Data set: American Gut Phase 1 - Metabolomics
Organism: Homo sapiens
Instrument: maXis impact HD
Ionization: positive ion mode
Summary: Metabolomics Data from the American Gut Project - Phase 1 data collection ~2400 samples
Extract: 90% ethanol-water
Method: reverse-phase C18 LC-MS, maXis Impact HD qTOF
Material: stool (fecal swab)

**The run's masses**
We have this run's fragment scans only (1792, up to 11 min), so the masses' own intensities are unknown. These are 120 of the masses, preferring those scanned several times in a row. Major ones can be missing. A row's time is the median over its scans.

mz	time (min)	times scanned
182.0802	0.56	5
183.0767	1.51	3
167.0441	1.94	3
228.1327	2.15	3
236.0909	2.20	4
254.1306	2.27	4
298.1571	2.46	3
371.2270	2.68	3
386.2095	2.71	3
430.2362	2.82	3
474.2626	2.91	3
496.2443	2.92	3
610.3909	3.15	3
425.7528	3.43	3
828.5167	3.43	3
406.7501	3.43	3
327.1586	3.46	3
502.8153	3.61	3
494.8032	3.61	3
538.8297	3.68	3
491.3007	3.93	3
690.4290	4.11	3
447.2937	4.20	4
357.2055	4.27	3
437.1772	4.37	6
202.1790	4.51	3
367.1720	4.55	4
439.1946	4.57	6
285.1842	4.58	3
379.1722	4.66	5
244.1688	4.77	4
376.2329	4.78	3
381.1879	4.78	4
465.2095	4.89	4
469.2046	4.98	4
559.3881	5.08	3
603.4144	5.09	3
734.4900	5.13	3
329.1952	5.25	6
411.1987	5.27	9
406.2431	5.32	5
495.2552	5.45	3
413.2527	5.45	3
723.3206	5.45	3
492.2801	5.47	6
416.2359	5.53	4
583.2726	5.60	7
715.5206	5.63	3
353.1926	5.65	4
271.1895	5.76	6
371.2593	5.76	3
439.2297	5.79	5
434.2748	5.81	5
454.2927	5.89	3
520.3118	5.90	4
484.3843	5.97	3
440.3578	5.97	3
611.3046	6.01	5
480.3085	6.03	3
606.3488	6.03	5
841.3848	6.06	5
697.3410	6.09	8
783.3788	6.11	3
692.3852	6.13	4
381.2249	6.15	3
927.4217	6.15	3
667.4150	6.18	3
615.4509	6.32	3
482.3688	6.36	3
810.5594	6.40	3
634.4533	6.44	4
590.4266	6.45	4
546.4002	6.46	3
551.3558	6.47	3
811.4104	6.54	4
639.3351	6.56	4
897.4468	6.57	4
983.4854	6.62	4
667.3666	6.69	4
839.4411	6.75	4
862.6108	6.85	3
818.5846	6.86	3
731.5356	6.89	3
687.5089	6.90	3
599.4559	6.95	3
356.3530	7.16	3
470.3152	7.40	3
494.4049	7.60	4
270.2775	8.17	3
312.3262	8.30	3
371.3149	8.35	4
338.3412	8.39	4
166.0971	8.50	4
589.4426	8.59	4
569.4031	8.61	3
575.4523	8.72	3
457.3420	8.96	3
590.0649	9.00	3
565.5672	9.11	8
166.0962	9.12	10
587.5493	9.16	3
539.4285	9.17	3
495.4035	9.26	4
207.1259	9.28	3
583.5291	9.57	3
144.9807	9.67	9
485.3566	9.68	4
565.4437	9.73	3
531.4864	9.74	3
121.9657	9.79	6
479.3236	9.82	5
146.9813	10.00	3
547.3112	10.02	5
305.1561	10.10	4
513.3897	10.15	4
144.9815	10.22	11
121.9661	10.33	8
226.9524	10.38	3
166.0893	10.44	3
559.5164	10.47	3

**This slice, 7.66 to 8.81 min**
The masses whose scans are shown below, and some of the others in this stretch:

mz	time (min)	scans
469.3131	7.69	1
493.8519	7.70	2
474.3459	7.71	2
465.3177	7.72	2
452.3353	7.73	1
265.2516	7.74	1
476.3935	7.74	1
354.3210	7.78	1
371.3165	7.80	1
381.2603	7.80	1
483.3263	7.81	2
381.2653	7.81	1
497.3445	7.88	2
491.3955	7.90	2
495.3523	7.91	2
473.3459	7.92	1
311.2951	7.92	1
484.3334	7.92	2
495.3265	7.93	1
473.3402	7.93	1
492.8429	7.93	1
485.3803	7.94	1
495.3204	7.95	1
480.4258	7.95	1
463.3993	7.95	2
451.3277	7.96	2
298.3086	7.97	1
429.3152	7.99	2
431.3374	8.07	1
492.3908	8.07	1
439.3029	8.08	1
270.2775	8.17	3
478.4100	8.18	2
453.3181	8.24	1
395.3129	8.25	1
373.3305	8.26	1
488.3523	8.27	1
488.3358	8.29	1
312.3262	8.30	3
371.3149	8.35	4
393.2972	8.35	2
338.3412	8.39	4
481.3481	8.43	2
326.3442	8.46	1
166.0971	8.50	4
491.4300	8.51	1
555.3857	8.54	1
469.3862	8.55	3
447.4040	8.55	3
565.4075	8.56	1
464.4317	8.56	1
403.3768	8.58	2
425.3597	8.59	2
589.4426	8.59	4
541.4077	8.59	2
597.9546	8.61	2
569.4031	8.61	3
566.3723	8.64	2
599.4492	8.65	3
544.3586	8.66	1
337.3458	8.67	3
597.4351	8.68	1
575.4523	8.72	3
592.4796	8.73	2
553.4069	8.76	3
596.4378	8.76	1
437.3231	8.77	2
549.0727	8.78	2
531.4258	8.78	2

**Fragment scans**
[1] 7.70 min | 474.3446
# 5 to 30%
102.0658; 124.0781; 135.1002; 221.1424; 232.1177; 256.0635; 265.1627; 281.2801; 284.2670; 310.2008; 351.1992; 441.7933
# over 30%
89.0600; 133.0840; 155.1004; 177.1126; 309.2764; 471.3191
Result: Small ions: 135.1002 C6H15O3+, 89.0600 C4H9O2+. Commonly read as 89.0600 (polyethylene glycol unit), though other structures fit. Formula: undetermined. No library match.

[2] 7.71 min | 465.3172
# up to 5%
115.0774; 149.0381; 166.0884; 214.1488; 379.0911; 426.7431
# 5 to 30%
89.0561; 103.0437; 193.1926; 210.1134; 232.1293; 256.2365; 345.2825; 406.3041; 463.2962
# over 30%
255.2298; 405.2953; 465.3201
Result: Precursor loses C2H4O2 to 405.2953. Formula: undetermined. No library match.

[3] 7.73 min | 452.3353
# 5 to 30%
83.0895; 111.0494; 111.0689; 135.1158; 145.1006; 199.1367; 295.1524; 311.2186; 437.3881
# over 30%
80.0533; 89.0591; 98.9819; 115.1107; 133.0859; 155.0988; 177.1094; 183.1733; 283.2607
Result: Small ions: 145.1006 C11H13+, 135.1158 C10H15+, 133.0859 C6H13O3+, 89.0591 C4H9O2+. Commonly read as 133.0859 (polyethylene glycol unit), 89.0591 (polyethylene glycol unit), though other structures fit. Formula: undetermined. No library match.

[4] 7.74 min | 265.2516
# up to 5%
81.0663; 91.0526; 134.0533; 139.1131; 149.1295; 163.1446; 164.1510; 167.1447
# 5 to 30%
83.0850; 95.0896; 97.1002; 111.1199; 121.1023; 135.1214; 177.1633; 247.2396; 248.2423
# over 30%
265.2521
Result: A weak lead: FA 18:1, C18H34O2, [M+H-H2O]+.

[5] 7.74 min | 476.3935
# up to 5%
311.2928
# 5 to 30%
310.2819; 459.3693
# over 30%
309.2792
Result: Tentative composition C26H54NO6+. This scan alone may not settle the call. Much of the strong signal is not assigned to this ion.

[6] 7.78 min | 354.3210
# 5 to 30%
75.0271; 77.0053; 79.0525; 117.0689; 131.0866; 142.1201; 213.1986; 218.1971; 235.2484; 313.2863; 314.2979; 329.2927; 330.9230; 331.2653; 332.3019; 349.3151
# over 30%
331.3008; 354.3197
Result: Small ions: 117.0689 C9H9+. Formula: undetermined. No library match.

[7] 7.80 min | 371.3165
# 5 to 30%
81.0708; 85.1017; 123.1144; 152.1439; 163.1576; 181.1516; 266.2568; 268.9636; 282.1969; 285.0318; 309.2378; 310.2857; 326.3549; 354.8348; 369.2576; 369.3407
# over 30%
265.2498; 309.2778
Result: Tentative composition C22H43O4+.
Peaks:
  309.2778: C20H37O2+
  265.2498: C18H33O+

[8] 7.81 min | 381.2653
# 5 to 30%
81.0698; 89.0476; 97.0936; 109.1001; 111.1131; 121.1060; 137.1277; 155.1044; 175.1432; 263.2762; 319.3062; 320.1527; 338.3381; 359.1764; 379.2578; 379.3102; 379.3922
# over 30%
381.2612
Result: Small ions: 109.1001 C8H13+, 81.0698 C6H9+. Formula: undetermined. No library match.

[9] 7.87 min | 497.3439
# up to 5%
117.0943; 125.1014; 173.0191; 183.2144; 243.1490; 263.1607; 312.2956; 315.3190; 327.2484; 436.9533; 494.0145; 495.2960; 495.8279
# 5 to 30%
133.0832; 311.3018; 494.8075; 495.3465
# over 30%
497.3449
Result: Tentative composition C28H49O7+. This scan alone may not settle the call.

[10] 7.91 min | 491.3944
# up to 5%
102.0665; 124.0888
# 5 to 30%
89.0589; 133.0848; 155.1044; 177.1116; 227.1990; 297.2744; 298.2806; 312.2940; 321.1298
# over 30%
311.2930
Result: Ion C27H55O7+, likely [M+H]+ of C27H54O7; structure open. This scan alone may not settle the call.
Chance of each structure for C27H54O7 [M+H]+:
  CCCCCCCCCCCCCCCCC(=O)OCCOCCOCCOCCOCCO (in silico): 15%
  something else: 85%
Peaks:
  311.2930: C20H39O2+
  227.1990: C14H27O2+

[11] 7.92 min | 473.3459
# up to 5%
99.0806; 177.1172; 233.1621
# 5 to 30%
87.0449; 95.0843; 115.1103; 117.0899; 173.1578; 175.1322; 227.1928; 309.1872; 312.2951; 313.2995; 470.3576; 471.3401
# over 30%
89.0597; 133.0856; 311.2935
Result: Tentative composition C26H49O7+.
Chance of each structure for C26H48O7 [M+H]+:
  2,2-dicyclohexyl-1,4,7,10,13,16,19-heptaoxacyclohenicosane, C1CCC(C2(C3CCCCC3)COCCOCCOCCOCCOCCOCCO2)CC1: 38%
  something else: 62%
Peaks:
  311.2935: C20H39O2+
  175.1322: C9H19O3+
  117.0899: C6H13O2+
  115.1103: C7H15O+
  99.0806: C6H11O+
  95.0843: C7H11+

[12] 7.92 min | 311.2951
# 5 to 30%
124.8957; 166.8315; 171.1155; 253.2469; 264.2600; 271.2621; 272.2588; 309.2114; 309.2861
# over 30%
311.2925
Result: Tentative composition C20H39O2+.

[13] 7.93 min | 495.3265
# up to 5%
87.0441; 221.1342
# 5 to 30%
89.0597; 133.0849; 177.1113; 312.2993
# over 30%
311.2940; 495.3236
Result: Small ions: 89.0597 C4H9O2+, 87.0441 C4H7O2+. Commonly read as 89.0597 (polyethylene glycol unit), though other structures fit. Formula: undetermined. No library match.

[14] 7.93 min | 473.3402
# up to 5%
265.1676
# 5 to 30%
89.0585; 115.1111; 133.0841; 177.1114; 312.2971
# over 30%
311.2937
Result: [M+Na]+ of C31H46O2; a weak lead is Phylloquinone, CC(=CCC1=C(C)C(=O)c2ccccc2C1=O)CCCC(C)CCCC(C)CCCC(C)C or something close to it. This scan alone may not settle the call.
Peaks:
  311.2937: C20H39O2+
  115.1111: C7H15O+

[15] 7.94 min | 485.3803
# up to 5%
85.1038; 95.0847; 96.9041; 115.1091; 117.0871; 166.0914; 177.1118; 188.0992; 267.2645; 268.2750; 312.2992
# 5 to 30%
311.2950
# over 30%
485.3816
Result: Tentative composition C28H53O6+. This scan alone may not settle the call.

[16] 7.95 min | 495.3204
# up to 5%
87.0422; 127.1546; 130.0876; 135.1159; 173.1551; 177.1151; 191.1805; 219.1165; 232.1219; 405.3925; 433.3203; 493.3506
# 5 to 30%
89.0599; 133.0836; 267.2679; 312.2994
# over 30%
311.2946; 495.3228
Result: Elutes with scan 14, and together they fit one molecule, C31H46O2, as [M+Na]+ there and [M+2Na-H]+ here. Going by this scan only: Small ions: 135.1159 C10H15+, 89.0599 C4H9O2+. Commonly read as 89.0599 (polyethylene glycol unit), though other structures fit. Formula: undetermined. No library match.

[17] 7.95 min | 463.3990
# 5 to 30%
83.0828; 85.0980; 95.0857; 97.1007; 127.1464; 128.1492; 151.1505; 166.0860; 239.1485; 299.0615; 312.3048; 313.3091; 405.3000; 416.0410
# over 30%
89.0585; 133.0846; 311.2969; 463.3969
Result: Ion C26H55O6+, likely [M+H]+ of C26H54O6; structure open. This scan alone may not settle the call.
Peaks:
  463.3969: precursor
  313.3091: C20H41O2+
  239.1485: C10H23O6+
  97.1007: C7H13+
  95.0857: C7H11+

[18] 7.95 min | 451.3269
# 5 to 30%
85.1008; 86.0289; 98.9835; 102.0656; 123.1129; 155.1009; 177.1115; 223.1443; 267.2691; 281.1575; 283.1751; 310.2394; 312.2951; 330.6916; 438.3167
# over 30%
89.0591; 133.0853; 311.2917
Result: Small ions: 89.0591 C4H9O2+, 85.1008 C6H13+. Commonly read as 89.0591 (polyethylene glycol unit), though other structures fit. Formula: undetermined. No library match.

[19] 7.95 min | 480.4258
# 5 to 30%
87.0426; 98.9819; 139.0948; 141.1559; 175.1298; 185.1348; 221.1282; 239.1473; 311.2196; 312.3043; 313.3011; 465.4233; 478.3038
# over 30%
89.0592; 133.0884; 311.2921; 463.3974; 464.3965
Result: Appears at about the same time as scan 17, and the two masses fit one molecule, C26H54O6, as [M+H]+ there and [M+NH4]+ here. That would make the ion C26H58NO6+.

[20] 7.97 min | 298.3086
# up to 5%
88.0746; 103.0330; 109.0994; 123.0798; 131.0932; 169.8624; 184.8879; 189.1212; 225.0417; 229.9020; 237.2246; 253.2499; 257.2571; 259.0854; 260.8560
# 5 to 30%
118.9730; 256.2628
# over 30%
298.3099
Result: The ion is C19H40NO+. This scan alone may not settle the call.

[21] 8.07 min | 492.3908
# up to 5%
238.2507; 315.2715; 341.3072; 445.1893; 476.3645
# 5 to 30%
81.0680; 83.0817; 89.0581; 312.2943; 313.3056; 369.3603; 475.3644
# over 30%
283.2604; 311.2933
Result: Likely 2-[2-[2-(2-octadecanoyloxyethoxy)ethoxy]ethoxy]acetic acid, CCCCCCCCCCCCCCCCCC(=O)OCCOCCOCCOCC(=O)O or a close isomer (C26H50O7, [M+NH4]+). This scan alone may not settle the call.
Peaks:
  311.2933: C20H39O2+
  283.2604: C18H35O2+
  238.2507: C16H32N+

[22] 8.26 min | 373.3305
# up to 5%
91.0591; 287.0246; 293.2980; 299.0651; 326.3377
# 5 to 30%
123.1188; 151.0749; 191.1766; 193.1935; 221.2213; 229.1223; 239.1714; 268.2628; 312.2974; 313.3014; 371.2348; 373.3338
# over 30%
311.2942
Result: Tentative composition C22H45O4+.
Chance of each structure for C22H44O4 [M+H]+:
  2-(2-hydroxyethoxy)ethyl octadecanoate, CCCCCCCCCCCCCCCCCC(=O)OCCOCCO: 43%
  2-(2-hydroxyethoxy)ethyl 16-methylheptadecanoate, CC(C)CCCCCCCCCCCCCCC(=O)OCCOCCO: 17%
  2-(2-hydroxyethoxy)ethyl 2-octyldecanoate, CCCCCCCCC(CCCCCCCC)C(=O)OCCOCCO: 5%
  something else: 35%
Peaks:
  311.2942: C20H39O2+
  193.1935: C14H25+

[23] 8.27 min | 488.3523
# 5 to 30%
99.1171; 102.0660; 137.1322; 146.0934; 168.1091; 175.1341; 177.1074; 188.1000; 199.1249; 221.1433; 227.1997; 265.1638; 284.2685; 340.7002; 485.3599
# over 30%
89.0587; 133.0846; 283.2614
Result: Small ions: 137.1322 C10H17+, 99.1171 C7H15+, 89.0587 C4H9O2+. Commonly read as 89.0587 (polyethylene glycol unit), though other structures fit. Formula: undetermined. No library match.

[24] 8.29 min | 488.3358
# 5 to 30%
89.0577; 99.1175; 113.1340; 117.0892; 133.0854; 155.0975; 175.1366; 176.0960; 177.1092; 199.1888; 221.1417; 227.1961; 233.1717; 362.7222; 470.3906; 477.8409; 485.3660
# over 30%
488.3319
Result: Tentative composition C27H47NNaO5+. Another ion of the same compound would help confirm this.

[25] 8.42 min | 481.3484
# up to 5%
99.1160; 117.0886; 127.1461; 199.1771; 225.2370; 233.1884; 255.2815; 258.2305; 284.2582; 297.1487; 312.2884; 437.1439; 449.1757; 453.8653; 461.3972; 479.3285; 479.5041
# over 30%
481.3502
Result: Tentative composition C26H50NaO6+. Another ion of the same compound would help confirm this.

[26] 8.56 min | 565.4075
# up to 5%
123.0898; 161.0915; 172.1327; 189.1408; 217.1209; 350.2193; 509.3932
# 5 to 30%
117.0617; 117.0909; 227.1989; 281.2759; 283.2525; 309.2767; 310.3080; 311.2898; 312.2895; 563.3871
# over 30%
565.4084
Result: The ion is C33H57O7+. This scan alone may not settle the call.

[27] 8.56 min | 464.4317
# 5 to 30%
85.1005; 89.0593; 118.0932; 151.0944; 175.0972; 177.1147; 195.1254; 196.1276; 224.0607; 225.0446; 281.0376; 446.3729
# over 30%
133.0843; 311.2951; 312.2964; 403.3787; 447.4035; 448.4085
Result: Ion C26H58NO5+, likely [M+NH4]+ of C26H54O5; structure open.

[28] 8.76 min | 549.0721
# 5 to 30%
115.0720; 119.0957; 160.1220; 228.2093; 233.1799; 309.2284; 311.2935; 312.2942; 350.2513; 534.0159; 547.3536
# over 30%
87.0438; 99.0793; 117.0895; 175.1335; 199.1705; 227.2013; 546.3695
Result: Small ions: 87.0438 C4H7O2+. Formula: undetermined. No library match.

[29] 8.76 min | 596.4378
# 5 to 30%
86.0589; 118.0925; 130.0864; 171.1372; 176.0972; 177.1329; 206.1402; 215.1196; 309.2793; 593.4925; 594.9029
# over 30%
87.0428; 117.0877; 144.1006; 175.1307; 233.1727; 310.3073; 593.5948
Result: Small ions: 130.0864 C6H12NO2+, 87.0428 C4H7O2+, 86.0589 C4H8NO+. Formula: undetermined. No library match.

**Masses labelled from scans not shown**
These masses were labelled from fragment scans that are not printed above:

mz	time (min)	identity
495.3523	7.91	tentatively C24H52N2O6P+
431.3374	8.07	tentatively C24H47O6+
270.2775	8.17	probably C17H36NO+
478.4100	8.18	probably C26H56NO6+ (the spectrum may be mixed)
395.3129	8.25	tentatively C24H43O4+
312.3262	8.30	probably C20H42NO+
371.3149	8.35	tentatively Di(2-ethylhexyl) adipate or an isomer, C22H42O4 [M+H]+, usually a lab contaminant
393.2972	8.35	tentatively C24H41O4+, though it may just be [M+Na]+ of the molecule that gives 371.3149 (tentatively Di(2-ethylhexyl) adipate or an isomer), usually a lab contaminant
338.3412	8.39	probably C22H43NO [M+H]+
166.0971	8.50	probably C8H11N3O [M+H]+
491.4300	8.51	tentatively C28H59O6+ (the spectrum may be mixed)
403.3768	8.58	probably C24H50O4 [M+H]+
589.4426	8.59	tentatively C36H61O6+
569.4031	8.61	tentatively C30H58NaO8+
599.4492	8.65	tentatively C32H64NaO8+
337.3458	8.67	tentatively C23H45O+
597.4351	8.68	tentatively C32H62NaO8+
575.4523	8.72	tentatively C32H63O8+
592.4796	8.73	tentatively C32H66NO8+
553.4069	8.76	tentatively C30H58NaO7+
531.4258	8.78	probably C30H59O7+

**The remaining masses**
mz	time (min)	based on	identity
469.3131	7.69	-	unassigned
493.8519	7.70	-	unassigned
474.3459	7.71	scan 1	unassigned
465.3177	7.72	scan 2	unassigned
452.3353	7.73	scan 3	unassigned
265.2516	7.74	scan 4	tentatively FA 18:1, C18H34O2 [M+H-H2O]+
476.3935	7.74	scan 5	tentatively C26H54NO6+ (the spectrum may be mixed)
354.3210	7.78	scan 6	unassigned
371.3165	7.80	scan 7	tentatively C22H43O4+
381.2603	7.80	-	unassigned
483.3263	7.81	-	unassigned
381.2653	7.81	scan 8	unassigned
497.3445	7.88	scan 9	tentatively C28H49O7+
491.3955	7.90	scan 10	probably C27H54O7 [M+H]+
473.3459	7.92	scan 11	tentatively C26H49O7+
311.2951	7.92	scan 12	tentatively C20H39O2+
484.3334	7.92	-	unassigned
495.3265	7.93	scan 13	unassigned
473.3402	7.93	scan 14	tentatively Phylloquinone or an isomer, C31H46O2 [M+Na]+
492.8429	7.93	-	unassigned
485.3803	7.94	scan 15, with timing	tentatively C28H53O6+, though it may just be [M+Na]+ of the molecule that gives 463.3993 (C26H54O6)
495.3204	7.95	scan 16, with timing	probably [M+2Na-H]+ of the molecule that gives 473.3402 (tentatively Phylloquinone or an isomer)
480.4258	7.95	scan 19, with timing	probably [M+NH4]+ of the molecule that gives 463.3993 (C26H54O6)
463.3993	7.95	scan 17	probably C26H54O6 [M+H]+
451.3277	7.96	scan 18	unassigned
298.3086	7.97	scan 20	probably C19H40NO+
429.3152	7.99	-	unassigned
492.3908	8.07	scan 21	likely 2-[2-[2-(2-octadecanoyloxyethoxy)ethoxy]ethoxy]acetic acid or an isomer, C26H50O7 [M+NH4]+, usually a lab contaminant
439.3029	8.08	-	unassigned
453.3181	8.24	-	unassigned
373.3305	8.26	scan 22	tentatively C22H45O4+
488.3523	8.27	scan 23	unassigned
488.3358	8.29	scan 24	tentatively C27H47NNaO5+
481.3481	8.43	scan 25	tentatively C26H50NaO6+
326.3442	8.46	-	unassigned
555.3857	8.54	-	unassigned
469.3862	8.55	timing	probably [M+Na]+ of the molecule that gives 464.4317 (C26H54O5)
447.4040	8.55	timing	probably [M+H]+ of the molecule that gives 464.4317 (C26H54O5)
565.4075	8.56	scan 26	probably C33H57O7+
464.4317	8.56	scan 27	probably C26H54O5 [M+NH4]+
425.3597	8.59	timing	probably [M+Na]+ of the molecule that gives 403.3768 (C24H50O4)
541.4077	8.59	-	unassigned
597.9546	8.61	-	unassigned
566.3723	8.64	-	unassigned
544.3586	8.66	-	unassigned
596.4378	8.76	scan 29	unassigned
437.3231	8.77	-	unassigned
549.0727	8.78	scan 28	unassigned

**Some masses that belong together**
- At 7.93 min, 2 masses probably come from one molecule, tentatively Phylloquinone or an isomer (C31H46O2): 473.3402 [M+Na]+ and 495.3204 [M+2Na-H]+.
- At 7.95 min, 2 masses probably come from one molecule, C26H54O6: 463.3993 [M+H]+ and 480.4258 [M+NH4]+.
- At 8.56 min, 3 masses probably come from one molecule, C26H54O5: 464.4317 [M+NH4]+, 447.4040 [M+H]+ and 469.3862 [M+Na]+.
- At 8.58 min, 2 masses probably come from one molecule, C24H50O4: 403.3768 [M+H]+ and 425.3597 [M+Na]+.